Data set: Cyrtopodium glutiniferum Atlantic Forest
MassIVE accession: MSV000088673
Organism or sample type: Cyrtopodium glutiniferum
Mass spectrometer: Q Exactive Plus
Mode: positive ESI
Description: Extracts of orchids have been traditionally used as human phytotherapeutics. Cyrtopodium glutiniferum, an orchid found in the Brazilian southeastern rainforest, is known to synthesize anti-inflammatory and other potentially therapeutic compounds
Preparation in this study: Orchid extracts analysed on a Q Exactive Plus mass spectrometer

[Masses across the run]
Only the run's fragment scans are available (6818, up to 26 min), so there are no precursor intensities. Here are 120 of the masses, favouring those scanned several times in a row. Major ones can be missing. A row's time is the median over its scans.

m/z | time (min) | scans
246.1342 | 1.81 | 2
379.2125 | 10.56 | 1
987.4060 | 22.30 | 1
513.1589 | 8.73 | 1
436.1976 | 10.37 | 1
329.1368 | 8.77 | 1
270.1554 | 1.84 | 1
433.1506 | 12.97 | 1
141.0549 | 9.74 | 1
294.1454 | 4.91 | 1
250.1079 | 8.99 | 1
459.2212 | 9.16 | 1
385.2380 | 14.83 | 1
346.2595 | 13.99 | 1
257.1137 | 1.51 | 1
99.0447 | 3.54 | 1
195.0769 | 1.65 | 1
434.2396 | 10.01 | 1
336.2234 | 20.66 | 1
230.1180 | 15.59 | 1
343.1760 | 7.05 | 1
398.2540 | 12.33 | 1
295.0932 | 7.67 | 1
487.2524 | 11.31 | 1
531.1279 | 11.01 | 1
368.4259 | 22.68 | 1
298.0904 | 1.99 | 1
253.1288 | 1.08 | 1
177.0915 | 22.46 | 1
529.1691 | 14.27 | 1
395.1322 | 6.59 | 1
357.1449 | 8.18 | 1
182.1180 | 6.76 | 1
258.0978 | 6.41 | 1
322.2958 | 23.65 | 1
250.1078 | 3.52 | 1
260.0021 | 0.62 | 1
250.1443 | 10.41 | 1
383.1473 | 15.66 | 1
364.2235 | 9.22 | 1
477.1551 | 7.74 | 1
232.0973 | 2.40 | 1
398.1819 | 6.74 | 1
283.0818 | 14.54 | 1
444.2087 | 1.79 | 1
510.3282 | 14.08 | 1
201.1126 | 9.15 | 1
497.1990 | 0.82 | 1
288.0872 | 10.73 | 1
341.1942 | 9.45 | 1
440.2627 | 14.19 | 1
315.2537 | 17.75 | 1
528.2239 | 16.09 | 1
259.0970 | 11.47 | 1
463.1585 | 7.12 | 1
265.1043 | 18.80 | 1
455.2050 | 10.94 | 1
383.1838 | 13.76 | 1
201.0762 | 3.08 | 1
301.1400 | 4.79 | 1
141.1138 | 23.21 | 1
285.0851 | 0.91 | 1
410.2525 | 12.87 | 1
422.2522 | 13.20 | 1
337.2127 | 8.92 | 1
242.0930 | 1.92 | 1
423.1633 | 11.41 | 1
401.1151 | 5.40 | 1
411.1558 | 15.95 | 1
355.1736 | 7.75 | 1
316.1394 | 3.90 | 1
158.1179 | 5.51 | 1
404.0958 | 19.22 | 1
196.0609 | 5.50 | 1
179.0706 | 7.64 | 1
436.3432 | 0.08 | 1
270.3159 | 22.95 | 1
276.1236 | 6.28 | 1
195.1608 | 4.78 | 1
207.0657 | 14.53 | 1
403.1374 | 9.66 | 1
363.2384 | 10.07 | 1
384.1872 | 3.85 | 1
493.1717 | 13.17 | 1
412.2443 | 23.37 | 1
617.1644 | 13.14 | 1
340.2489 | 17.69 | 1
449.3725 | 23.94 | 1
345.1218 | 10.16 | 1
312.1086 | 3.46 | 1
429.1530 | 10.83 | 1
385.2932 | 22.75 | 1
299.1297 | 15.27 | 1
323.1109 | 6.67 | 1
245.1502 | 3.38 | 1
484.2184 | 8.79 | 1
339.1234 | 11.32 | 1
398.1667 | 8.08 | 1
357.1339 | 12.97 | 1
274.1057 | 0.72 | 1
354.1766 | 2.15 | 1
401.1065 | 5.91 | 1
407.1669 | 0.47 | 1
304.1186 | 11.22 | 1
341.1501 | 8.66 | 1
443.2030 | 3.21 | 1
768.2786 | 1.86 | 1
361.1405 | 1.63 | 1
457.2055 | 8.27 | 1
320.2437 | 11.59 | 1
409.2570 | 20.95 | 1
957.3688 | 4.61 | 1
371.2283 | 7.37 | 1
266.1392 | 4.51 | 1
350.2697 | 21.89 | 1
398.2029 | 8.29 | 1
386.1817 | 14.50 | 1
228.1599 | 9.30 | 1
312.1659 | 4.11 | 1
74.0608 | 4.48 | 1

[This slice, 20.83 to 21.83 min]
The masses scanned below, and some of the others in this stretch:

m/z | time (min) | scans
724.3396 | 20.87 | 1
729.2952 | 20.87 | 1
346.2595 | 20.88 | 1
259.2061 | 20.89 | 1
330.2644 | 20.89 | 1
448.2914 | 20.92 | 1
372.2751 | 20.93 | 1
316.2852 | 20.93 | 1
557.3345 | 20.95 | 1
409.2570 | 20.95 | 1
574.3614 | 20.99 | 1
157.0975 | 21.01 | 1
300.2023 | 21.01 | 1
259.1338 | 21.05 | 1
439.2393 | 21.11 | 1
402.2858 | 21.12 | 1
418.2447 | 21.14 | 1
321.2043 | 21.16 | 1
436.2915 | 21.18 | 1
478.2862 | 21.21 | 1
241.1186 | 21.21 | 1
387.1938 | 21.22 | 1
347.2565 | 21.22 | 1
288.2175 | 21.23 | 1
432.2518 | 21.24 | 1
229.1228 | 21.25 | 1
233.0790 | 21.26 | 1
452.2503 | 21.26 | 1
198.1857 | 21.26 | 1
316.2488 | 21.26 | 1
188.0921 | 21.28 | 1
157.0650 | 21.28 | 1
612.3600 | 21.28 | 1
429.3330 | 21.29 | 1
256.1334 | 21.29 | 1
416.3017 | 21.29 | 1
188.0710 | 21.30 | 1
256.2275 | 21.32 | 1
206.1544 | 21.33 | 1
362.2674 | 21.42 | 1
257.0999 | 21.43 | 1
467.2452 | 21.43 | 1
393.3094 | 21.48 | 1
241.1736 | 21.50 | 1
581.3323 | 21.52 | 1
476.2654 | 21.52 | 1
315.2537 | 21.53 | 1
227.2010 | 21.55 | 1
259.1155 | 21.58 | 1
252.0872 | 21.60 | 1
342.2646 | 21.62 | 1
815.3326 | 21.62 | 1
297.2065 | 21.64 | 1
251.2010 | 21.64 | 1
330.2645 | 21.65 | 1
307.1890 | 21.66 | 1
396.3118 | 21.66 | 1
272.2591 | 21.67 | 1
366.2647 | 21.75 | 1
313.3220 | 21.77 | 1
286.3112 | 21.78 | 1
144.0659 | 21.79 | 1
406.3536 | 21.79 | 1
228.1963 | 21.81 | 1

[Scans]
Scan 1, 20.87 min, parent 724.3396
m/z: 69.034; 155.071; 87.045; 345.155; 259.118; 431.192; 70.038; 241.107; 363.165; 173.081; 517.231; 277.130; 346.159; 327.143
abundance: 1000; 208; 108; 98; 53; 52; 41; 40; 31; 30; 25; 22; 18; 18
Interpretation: Likely formula C32H50O17 ([M+NH4]+, ion C32H54NO17+). Likely class: Carboxylic acids and derivatives.
Structure candidates for C32H50O17 [M+NH4]+, most likely first: 23% CC(O)CC(=O)OC(C)CC(=O)OC(C)CC(=O)OC(C)CC(=O)OC(C)CC(=O)OC(C)CC(=O)OC(C)CC(=O)OC(C)CC(=O)O (in silico); 77% not listed
Peaks: 259.118 C12H19O6+; 155.071 C8H11O3+; 87.045 C4H7O2+; 69.034 C4H5O+

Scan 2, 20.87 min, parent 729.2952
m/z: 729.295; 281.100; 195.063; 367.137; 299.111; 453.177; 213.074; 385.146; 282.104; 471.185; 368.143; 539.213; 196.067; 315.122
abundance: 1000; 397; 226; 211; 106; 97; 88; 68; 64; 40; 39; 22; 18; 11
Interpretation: Comes out with scan 1, and the two masses fit one molecule, C32H50O17, as [M+NH4]+ there and [M+Na]+ here. The ion is then C32H50NaO17+.
Structure candidates for C32H50O17 [M+Na]+, most likely first: 23% CC(O)CC(=O)OC(C)CC(=O)OC(C)CC(=O)OC(C)CC(=O)OC(C)CC(=O)OC(C)CC(=O)OC(C)CC(=O)OC(C)CC(=O)O (in silico); 77% not listed
Peaks: 729.295 C32H50NaO17+ precursor; 539.213 C24H36NaO12+; 471.185 C20H32NaO11+; 453.177 C20H30NaO10+; 385.146 C25H21O4+; 367.137 C16H24NaO8+; 299.111 C12H20NaO7+; 281.100 C12H18NaO6+; 213.074 C8H14NaO5+; 195.063 C8H12NaO4+

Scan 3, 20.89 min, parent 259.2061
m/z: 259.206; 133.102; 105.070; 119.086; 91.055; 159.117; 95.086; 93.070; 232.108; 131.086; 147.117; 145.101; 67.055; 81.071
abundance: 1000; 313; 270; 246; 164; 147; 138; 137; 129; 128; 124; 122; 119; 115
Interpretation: Composition C18H27O+; not identified further.
Peaks: 259.206 C18H27O+ precursor; 159.117 C12H15+; 147.117 C11H15+; 145.101 C11H13+; 133.102 C10H13+; 131.086 C10H11+; 119.086 C9H11+; 105.070 C8H9+; 95.086 C7H11+; 93.070 C7H9+; 91.055 C7H7+; 81.071 C6H9+; 67.055 C5H7+

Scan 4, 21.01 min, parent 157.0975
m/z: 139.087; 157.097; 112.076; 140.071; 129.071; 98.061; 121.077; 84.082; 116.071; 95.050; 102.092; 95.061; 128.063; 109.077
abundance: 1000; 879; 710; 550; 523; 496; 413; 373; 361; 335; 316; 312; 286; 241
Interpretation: Composition C7H13N2O2+; not identified further.
Peaks: 157.097 C7H13N2O2+ precursor; 140.071 C7H10NO2+; 139.087 C7H11N2O+; 121.077 C7H9N2+; 116.071 C5H10NO2+; 112.076 C6H10NO+; 109.077 C6H9N2+; 102.092 C5H12NO+; 98.061 C5H8NO+; 95.061 C5H7N2+; 95.050 C6H7O+; 84.082 C5H10N+

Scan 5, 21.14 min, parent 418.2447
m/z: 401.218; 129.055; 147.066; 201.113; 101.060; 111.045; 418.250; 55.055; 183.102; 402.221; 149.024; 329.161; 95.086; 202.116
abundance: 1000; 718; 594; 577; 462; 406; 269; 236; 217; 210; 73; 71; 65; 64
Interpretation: Composition C20H36NO8+; not identified further.
Peaks: 418.250 C20H36NO8+ precursor; 401.218 C20H33O8+; 329.161 C16H25O7+; 201.113 C10H17O4+; 183.102 C10H15O3+; 149.024 C8H5O3+; 147.066 C6H11O4+; 129.055 C6H9O3+; 111.045 C6H7O2+; 101.060 C5H9O2+; 95.086 C7H11+; 55.055 C4H7+

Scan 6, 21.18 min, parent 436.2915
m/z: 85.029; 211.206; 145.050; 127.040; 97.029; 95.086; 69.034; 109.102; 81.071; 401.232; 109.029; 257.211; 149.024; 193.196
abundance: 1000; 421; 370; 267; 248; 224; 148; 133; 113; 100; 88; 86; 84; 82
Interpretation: Likely formula C21H38O8 ([M+NH4]+, ion C21H42NO8+).
Peaks: 211.206 C14H27O+; 193.196 C14H25+; 149.024 C8H5O3+; 145.050 C6H9O4+; 127.040 C6H7O3+; 109.102 C8H13+; 109.029 C6H5O2+; 97.029 C5H5O2+; 95.086 C7H11+; 85.029 C4H5O2+; 81.071 C6H9+; 69.034 C4H5O+

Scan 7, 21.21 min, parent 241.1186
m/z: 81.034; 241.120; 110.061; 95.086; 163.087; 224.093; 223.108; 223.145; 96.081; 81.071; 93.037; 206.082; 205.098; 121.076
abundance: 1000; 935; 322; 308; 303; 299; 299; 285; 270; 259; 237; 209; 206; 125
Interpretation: Composition C11H17N2O4+; not identified further.
Peaks: 241.120 C11H17N2O4+ precursor; 224.093 C11H14NO4+; 223.108 C11H15N2O3+; 206.082 C11H12NO3+; 205.098 C11H13N2O2+; 163.087 C9H11N2O+; 121.076 C7H9N2+; 110.061 C6H8NO+; 96.081 C6H10N+; 95.086 C7H11+; 81.071 C6H9+; 81.034 C5H5O+

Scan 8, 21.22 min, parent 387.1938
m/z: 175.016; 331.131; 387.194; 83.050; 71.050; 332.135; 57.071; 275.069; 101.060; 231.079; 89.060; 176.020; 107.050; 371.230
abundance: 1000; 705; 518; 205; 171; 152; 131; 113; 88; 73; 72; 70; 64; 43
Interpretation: Ion formula probably C21H27N2O5+.
Peaks: 387.194 C21H27N2O5+ precursor; 331.131 C17H19N2O5+; 275.069 C13H11N2O5+; 107.050 C7H7O+; 101.060 C5H9O2+; 83.050 C5H7O+; 71.050 C4H7O+; 57.071 C4H9+

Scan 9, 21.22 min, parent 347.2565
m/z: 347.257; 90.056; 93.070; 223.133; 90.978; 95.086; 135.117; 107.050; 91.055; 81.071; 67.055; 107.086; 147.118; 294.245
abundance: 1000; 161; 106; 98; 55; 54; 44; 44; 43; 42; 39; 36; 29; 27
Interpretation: Low-mass fragments fit 147.118 C11H15+, 107.086 C8H11+, 107.050 C7H7O+, 95.086 C7H11+, 93.070 C7H9+, 91.055 C7H7+, 90.056 C3H8NO2+, 81.071 C6H9+, 67.055 C5H7+.

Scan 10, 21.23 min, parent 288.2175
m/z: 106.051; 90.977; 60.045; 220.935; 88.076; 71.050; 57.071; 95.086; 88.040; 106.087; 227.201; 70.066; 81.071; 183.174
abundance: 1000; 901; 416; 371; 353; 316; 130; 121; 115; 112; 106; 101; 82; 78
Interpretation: Composition C15H30NO4+; not identified further. Likely class: Carboxylic acids and derivatives.
Peaks: 227.201 C14H27O2+; 106.087 C4H12NO2+; 106.051 C3H8NO3+; 95.086 C7H11+; 88.076 C4H10NO+; 88.040 C3H6NO2+; 81.071 C6H9+; 71.050 C4H7O+; 70.066 C4H8N+; 60.045 C2H6NO+; 57.071 C4H9+

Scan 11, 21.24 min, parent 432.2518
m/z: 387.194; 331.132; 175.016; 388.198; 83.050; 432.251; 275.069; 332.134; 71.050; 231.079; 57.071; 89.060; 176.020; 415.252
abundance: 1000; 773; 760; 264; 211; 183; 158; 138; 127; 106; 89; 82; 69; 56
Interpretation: Tentative formulas, best first: C21H39NO6P+, score 0.40. Losses from the precursor: C2H7N to 387.194. Low-mass fragments fit 89.060 C4H9O2+, 83.050 C5H7O+, 71.050 C4H7O+.

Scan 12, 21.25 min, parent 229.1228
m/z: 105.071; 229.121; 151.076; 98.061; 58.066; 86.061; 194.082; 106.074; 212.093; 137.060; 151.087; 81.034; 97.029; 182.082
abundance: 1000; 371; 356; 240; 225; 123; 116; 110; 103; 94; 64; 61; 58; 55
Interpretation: Likely formula C15H16O2 ([M+H]+, ion C15H17O2+). Likely class: Stilbenes.
Structure candidates for C15H16O2 [M+H]+, most likely first: 28% COc1cc(O)cc(CCc2ccccc2)c1; 72% not listed
Peaks: 229.121 C15H17O2+ precursor; 151.076 C9H11O2+; 137.060 C8H9O2+; 105.071 C8H9+; 97.029 C5H5O2+; 81.034 C5H5O+

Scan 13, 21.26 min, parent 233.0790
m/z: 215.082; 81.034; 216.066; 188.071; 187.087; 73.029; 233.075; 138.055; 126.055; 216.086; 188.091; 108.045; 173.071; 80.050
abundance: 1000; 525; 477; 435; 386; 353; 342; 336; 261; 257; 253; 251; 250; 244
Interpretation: Low-mass fragments fit 126.055 C6H8NO2+, 108.045 C6H6NO+, 81.034 C5H5O+, 80.050 C5H6N+, 73.029 C3H5O2+.

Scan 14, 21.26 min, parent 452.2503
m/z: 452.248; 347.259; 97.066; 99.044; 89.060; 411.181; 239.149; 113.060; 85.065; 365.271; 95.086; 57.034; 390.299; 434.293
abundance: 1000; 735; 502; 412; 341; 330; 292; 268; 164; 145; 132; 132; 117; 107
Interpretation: Low-mass fragments fit 113.060 C6H9O2+, 99.044 C5H7O2+, 97.066 C6H9O+, 95.086 C7H11+, 89.060 C4H9O2+, 85.065 C5H9O+.

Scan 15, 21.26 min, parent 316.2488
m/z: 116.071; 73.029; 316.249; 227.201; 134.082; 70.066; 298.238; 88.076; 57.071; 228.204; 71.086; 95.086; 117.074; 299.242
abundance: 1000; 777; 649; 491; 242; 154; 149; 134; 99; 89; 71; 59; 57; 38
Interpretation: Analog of Lauryl diethanolamide (CCCCCCCCCCCC(=O)N(CCO)CCO); mass difference +27.9949, +CO. So [M+H]+ of C17H33NO4. The scaffold is a hypothesis.
Peaks: 316.249 C17H34NO4+ precursor; 298.238 C17H32NO3+; 227.201 C14H27O2+; 134.082 C5H12NO3+; 116.071 C5H10NO2+; 95.086 C7H11+; 88.076 C4H10NO+; 73.029 C3H5O2+; 71.086 C5H11+; 70.066 C4H8N+; 57.071 C4H9+

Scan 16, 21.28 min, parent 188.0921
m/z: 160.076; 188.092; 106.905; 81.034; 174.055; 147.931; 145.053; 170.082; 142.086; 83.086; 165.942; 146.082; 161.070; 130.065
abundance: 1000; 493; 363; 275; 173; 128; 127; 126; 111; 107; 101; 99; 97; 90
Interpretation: Likely formula C8H13NO4 ([M+H]+, ion C8H14NO4+).

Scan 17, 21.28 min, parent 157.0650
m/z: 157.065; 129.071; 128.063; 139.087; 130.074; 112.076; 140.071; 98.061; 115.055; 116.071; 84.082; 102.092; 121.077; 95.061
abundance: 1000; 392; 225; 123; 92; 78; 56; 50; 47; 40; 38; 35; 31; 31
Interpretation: Ion formula probably C11H9O+.
Peaks: 129.071 C10H9+; 128.063 C10H8+•; 115.055 C9H7+

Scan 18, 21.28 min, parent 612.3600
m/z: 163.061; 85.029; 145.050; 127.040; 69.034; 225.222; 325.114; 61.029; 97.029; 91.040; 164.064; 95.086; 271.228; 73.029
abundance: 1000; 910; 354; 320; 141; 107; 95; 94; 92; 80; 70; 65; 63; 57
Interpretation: Likely formula C28H50O13 ([M+NH4]+, ion C28H54NO13+). Likely class: Fatty Acyls.
Peaks: 325.114 C12H21O10+; 271.228 C16H31O3+; 225.222 C15H29O+; 163.061 C6H11O5+; 145.050 C6H9O4+; 127.040 C6H7O3+; 97.029 C5H5O2+; 95.086 C7H11+; 91.040 C3H7O3+; 85.029 C4H5O2+; 73.029 C3H5O2+; 69.034 C4H5O+; 61.029 C2H5O2+

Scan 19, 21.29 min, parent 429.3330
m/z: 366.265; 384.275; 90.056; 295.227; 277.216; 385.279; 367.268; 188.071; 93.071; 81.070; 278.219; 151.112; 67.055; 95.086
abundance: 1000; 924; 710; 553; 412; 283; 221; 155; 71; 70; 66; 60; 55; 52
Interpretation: Tentative formulas, best first: C23H45N2O5+, score 0.30. Losses from the precursor: C2H7N to 384.275. Low-mass fragments fit 151.112 C10H15O+, 95.086 C7H11+, 93.071 C7H9+, 90.056 C3H8NO2+, 81.070 C6H9+, 67.055 C5H7+.

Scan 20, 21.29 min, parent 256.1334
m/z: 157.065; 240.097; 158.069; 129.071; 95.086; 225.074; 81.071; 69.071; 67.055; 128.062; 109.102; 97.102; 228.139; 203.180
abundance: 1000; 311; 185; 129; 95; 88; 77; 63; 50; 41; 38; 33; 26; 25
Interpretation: Composition C16H18NO2+; not identified further.
Peaks: 157.065 C11H9O+; 129.071 C10H9+; 95.086 C7H11+; 81.071 C6H9+; 69.071 C5H9+; 67.055 C5H7+

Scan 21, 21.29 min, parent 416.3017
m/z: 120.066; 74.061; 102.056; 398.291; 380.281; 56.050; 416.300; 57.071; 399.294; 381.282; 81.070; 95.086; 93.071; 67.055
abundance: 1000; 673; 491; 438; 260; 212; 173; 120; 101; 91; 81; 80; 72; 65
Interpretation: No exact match. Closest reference: 3-hydroxyhexadecanoyl homoserine, CCCCCCCCCCCCCC(O)CC(=O)NC(CCO)C(=O)O ([M+H]+ 374.2901), shifted by +42.0106 (+C2H2O). That gives C22H41NO6 ([M+H]+). Treat the relationship as a lead only.
Peaks: 416.300 C22H42NO6+ precursor; 398.291 C22H40NO5+; 380.281 C22H38NO4+; 120.066 C4H10NO3+; 102.056 C4H8NO2+; 95.086 C7H11+; 93.071 C7H9+; 81.070 C6H9+; 74.061 C3H8NO+; 67.055 C5H7+; 57.071 C4H9+; 56.050 C3H6N+

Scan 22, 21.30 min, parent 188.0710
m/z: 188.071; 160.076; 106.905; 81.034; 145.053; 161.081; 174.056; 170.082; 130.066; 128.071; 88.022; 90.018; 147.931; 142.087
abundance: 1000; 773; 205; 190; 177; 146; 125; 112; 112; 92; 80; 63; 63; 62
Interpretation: Composition C11H10NO2+; not identified further.
Peaks: 188.071 C11H10NO2+ precursor; 174.056 C10H8NO2+; 160.076 C10H10NO+; 145.053 C9H7NO+•; 130.066 C9H8N+; 81.034 C5H5O+

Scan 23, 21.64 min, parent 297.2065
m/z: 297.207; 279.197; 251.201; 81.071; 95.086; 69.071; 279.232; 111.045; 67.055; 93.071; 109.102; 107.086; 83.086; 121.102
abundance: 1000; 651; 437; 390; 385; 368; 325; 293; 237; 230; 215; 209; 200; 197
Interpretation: Composition C17H29O4+; not identified further.
Peaks: 297.207 C17H29O4+ precursor; 279.197 C17H27O3+; 251.201 C16H27O2+; 121.102 C9H13+; 111.045 C6H7O2+; 109.102 C8H13+; 107.086 C8H11+; 95.086 C7H11+; 93.071 C7H9+; 83.086 C6H11+; 81.071 C6H9+; 69.071 C5H9+; 67.055 C5H7+

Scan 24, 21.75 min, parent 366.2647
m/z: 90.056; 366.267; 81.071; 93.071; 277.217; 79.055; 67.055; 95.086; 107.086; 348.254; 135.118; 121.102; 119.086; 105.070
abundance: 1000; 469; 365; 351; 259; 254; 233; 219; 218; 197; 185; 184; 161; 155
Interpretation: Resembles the [M+H]+ spectrum of FA 18:3 amide of alanine (m/z 350.2690); the precursor differs by +O. Likely C21H35NO4, observed as [M+H]+. Suggests an extra oxygen (hydroxylated or oxidized form). Treat the relationship as a lead only.
Peaks: 366.267 C21H36NO4+ precursor; 135.118 C10H15+; 121.102 C9H13+; 119.086 C9H11+; 107.086 C8H11+; 105.070 C8H9+; 95.086 C7H11+; 93.071 C7H9+; 90.056 C3H8NO2+; 81.071 C6H9+; 79.055 C6H7+; 67.055 C5H7+

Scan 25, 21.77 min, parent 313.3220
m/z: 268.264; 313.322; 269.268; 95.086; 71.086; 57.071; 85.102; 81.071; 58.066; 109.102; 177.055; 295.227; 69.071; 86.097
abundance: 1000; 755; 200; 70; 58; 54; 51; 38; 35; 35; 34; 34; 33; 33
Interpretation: Likely N-[3-(dimethylamino)propyl]tetradecanamide, CCCCCCCCCCCCCC(=O)NCCCN(C)C or a close isomer (C19H40N2O, [M+H]+). Likely class: Fatty Acyls.
Peaks: 313.322 C19H41N2O+ precursor; 268.264 C17H34NO+; 95.086 C7H11+; 85.102 C6H13+; 71.086 C5H11+; 57.071 C4H9+

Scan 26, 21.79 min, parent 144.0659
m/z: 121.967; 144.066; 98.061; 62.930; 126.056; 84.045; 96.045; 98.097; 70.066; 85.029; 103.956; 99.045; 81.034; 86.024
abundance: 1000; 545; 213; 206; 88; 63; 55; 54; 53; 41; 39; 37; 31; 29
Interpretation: Composition C6H10NO3+; not identified further. This scan alone may not settle the call. Some main peaks are unassigned, so the spectrum may be mixed.

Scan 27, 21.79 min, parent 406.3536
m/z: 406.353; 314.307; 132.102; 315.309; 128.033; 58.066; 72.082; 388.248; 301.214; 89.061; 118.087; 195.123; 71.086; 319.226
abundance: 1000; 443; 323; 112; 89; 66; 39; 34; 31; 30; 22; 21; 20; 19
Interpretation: Likely formula C22H48NO5 ([M]+, ion C22H48NO5+).
Structure candidates for C22H48NO5 [M]+, most likely first: 16% CCCCCCCCCCCCCC[N+](CCO)(CC(O)CO)CC(O)CO (in silico); 84% not listed
Peaks: 406.353 C22H48NO5+ precursor; 314.307 C19H40NO2+; 132.102 C6H14NO2+; 118.087 C5H12NO2+; 72.082 C4H10N+; 71.086 C5H11+; 58.066 C3H8N+

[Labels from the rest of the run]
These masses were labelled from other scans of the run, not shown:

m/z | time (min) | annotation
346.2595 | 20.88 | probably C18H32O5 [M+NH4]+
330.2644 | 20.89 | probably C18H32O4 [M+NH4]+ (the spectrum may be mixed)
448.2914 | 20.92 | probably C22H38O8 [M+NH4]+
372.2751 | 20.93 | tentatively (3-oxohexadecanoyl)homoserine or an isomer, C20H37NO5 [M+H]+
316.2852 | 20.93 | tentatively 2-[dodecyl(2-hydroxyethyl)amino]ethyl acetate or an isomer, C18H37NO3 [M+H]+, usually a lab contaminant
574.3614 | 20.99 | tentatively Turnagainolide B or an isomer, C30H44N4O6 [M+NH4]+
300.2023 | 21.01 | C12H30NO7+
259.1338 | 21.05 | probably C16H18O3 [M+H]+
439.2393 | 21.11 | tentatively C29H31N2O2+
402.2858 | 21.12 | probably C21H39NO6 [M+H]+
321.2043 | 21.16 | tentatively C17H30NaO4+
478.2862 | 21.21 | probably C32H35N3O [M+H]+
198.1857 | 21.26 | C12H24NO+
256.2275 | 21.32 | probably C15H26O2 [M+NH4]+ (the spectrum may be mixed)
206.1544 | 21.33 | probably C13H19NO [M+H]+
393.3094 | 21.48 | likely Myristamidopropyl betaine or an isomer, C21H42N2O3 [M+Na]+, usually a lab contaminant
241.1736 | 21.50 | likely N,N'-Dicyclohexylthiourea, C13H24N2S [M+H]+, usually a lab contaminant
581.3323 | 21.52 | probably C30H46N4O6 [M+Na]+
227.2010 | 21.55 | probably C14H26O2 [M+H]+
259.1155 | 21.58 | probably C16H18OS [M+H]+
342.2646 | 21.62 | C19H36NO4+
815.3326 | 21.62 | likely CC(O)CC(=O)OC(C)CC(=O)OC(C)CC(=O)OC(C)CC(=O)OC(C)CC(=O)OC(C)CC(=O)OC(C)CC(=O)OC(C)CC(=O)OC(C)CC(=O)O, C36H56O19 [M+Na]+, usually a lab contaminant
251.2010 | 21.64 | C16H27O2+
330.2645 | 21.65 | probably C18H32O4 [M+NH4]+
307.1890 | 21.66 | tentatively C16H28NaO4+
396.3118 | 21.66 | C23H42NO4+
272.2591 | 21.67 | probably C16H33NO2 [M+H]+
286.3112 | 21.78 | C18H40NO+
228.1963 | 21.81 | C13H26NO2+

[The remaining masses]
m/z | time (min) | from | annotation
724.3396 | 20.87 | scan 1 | probably C32H50O17 [M+NH4]+
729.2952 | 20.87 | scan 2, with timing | probably [M+Na]+ of the molecule that gives 724.3396 (C32H50O17)
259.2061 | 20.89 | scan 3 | C18H27O+
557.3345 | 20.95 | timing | probably [M+H]+ of the molecule that gives 574.3614 (tentatively Turnagainolide B or an isomer)
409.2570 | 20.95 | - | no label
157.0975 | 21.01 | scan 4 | C7H13N2O2+
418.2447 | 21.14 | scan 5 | C20H36NO8+
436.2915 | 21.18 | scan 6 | probably C21H38O8 [M+NH4]+
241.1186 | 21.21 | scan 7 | C11H17N2O4+
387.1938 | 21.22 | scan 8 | tentatively C21H27N2O5+
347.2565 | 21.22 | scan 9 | no label
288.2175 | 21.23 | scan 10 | C15H30NO4+
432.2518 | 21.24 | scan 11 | no label
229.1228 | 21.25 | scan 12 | probably C15H16O2 [M+H]+
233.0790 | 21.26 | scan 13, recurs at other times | no label (perhaps background, or a peak's tail)
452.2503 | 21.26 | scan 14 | no label
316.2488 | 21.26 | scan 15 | probably C17H33NO4 [M+H]+
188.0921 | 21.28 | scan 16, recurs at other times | probably C8H13NO4 [M+H]+ (perhaps background, or a peak's tail)
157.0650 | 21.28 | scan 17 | tentatively C11H9O+
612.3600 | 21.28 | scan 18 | probably C28H50O13 [M+NH4]+
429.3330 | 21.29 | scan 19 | no label
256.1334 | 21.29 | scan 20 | C16H18NO2+
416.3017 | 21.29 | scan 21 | probably C22H41NO6 [M+H]+
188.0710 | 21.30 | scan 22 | C11H10NO2+
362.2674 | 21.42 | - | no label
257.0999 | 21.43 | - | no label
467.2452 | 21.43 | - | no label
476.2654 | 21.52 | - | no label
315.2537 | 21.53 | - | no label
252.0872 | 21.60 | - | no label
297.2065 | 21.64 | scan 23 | C17H29O4+
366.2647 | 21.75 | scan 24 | probably C21H35NO4 [M+H]+
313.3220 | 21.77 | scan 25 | likely N-[3-(dimethylamino)propyl]tetradecanamide or an isomer, C19H40N2O [M+H]+, usually a lab contaminant
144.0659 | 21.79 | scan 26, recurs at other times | probably C6H10NO3+ (the spectrum may be mixed) (perhaps background, or a peak's tail)
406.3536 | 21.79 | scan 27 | probably C22H48NO5 [M]+

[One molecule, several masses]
- At 20.87 min, 2 masses probably come from one molecule, C32H50O17: 724.3396 [M+NH4]+ and 729.2952 [M+Na]+.
- At 20.99 min, 2 masses probably come from one molecule, tentatively Turnagainolide B or an isomer (C30H44N4O6): 574.3614 [M+NH4]+ and 557.3345 [M+H]+.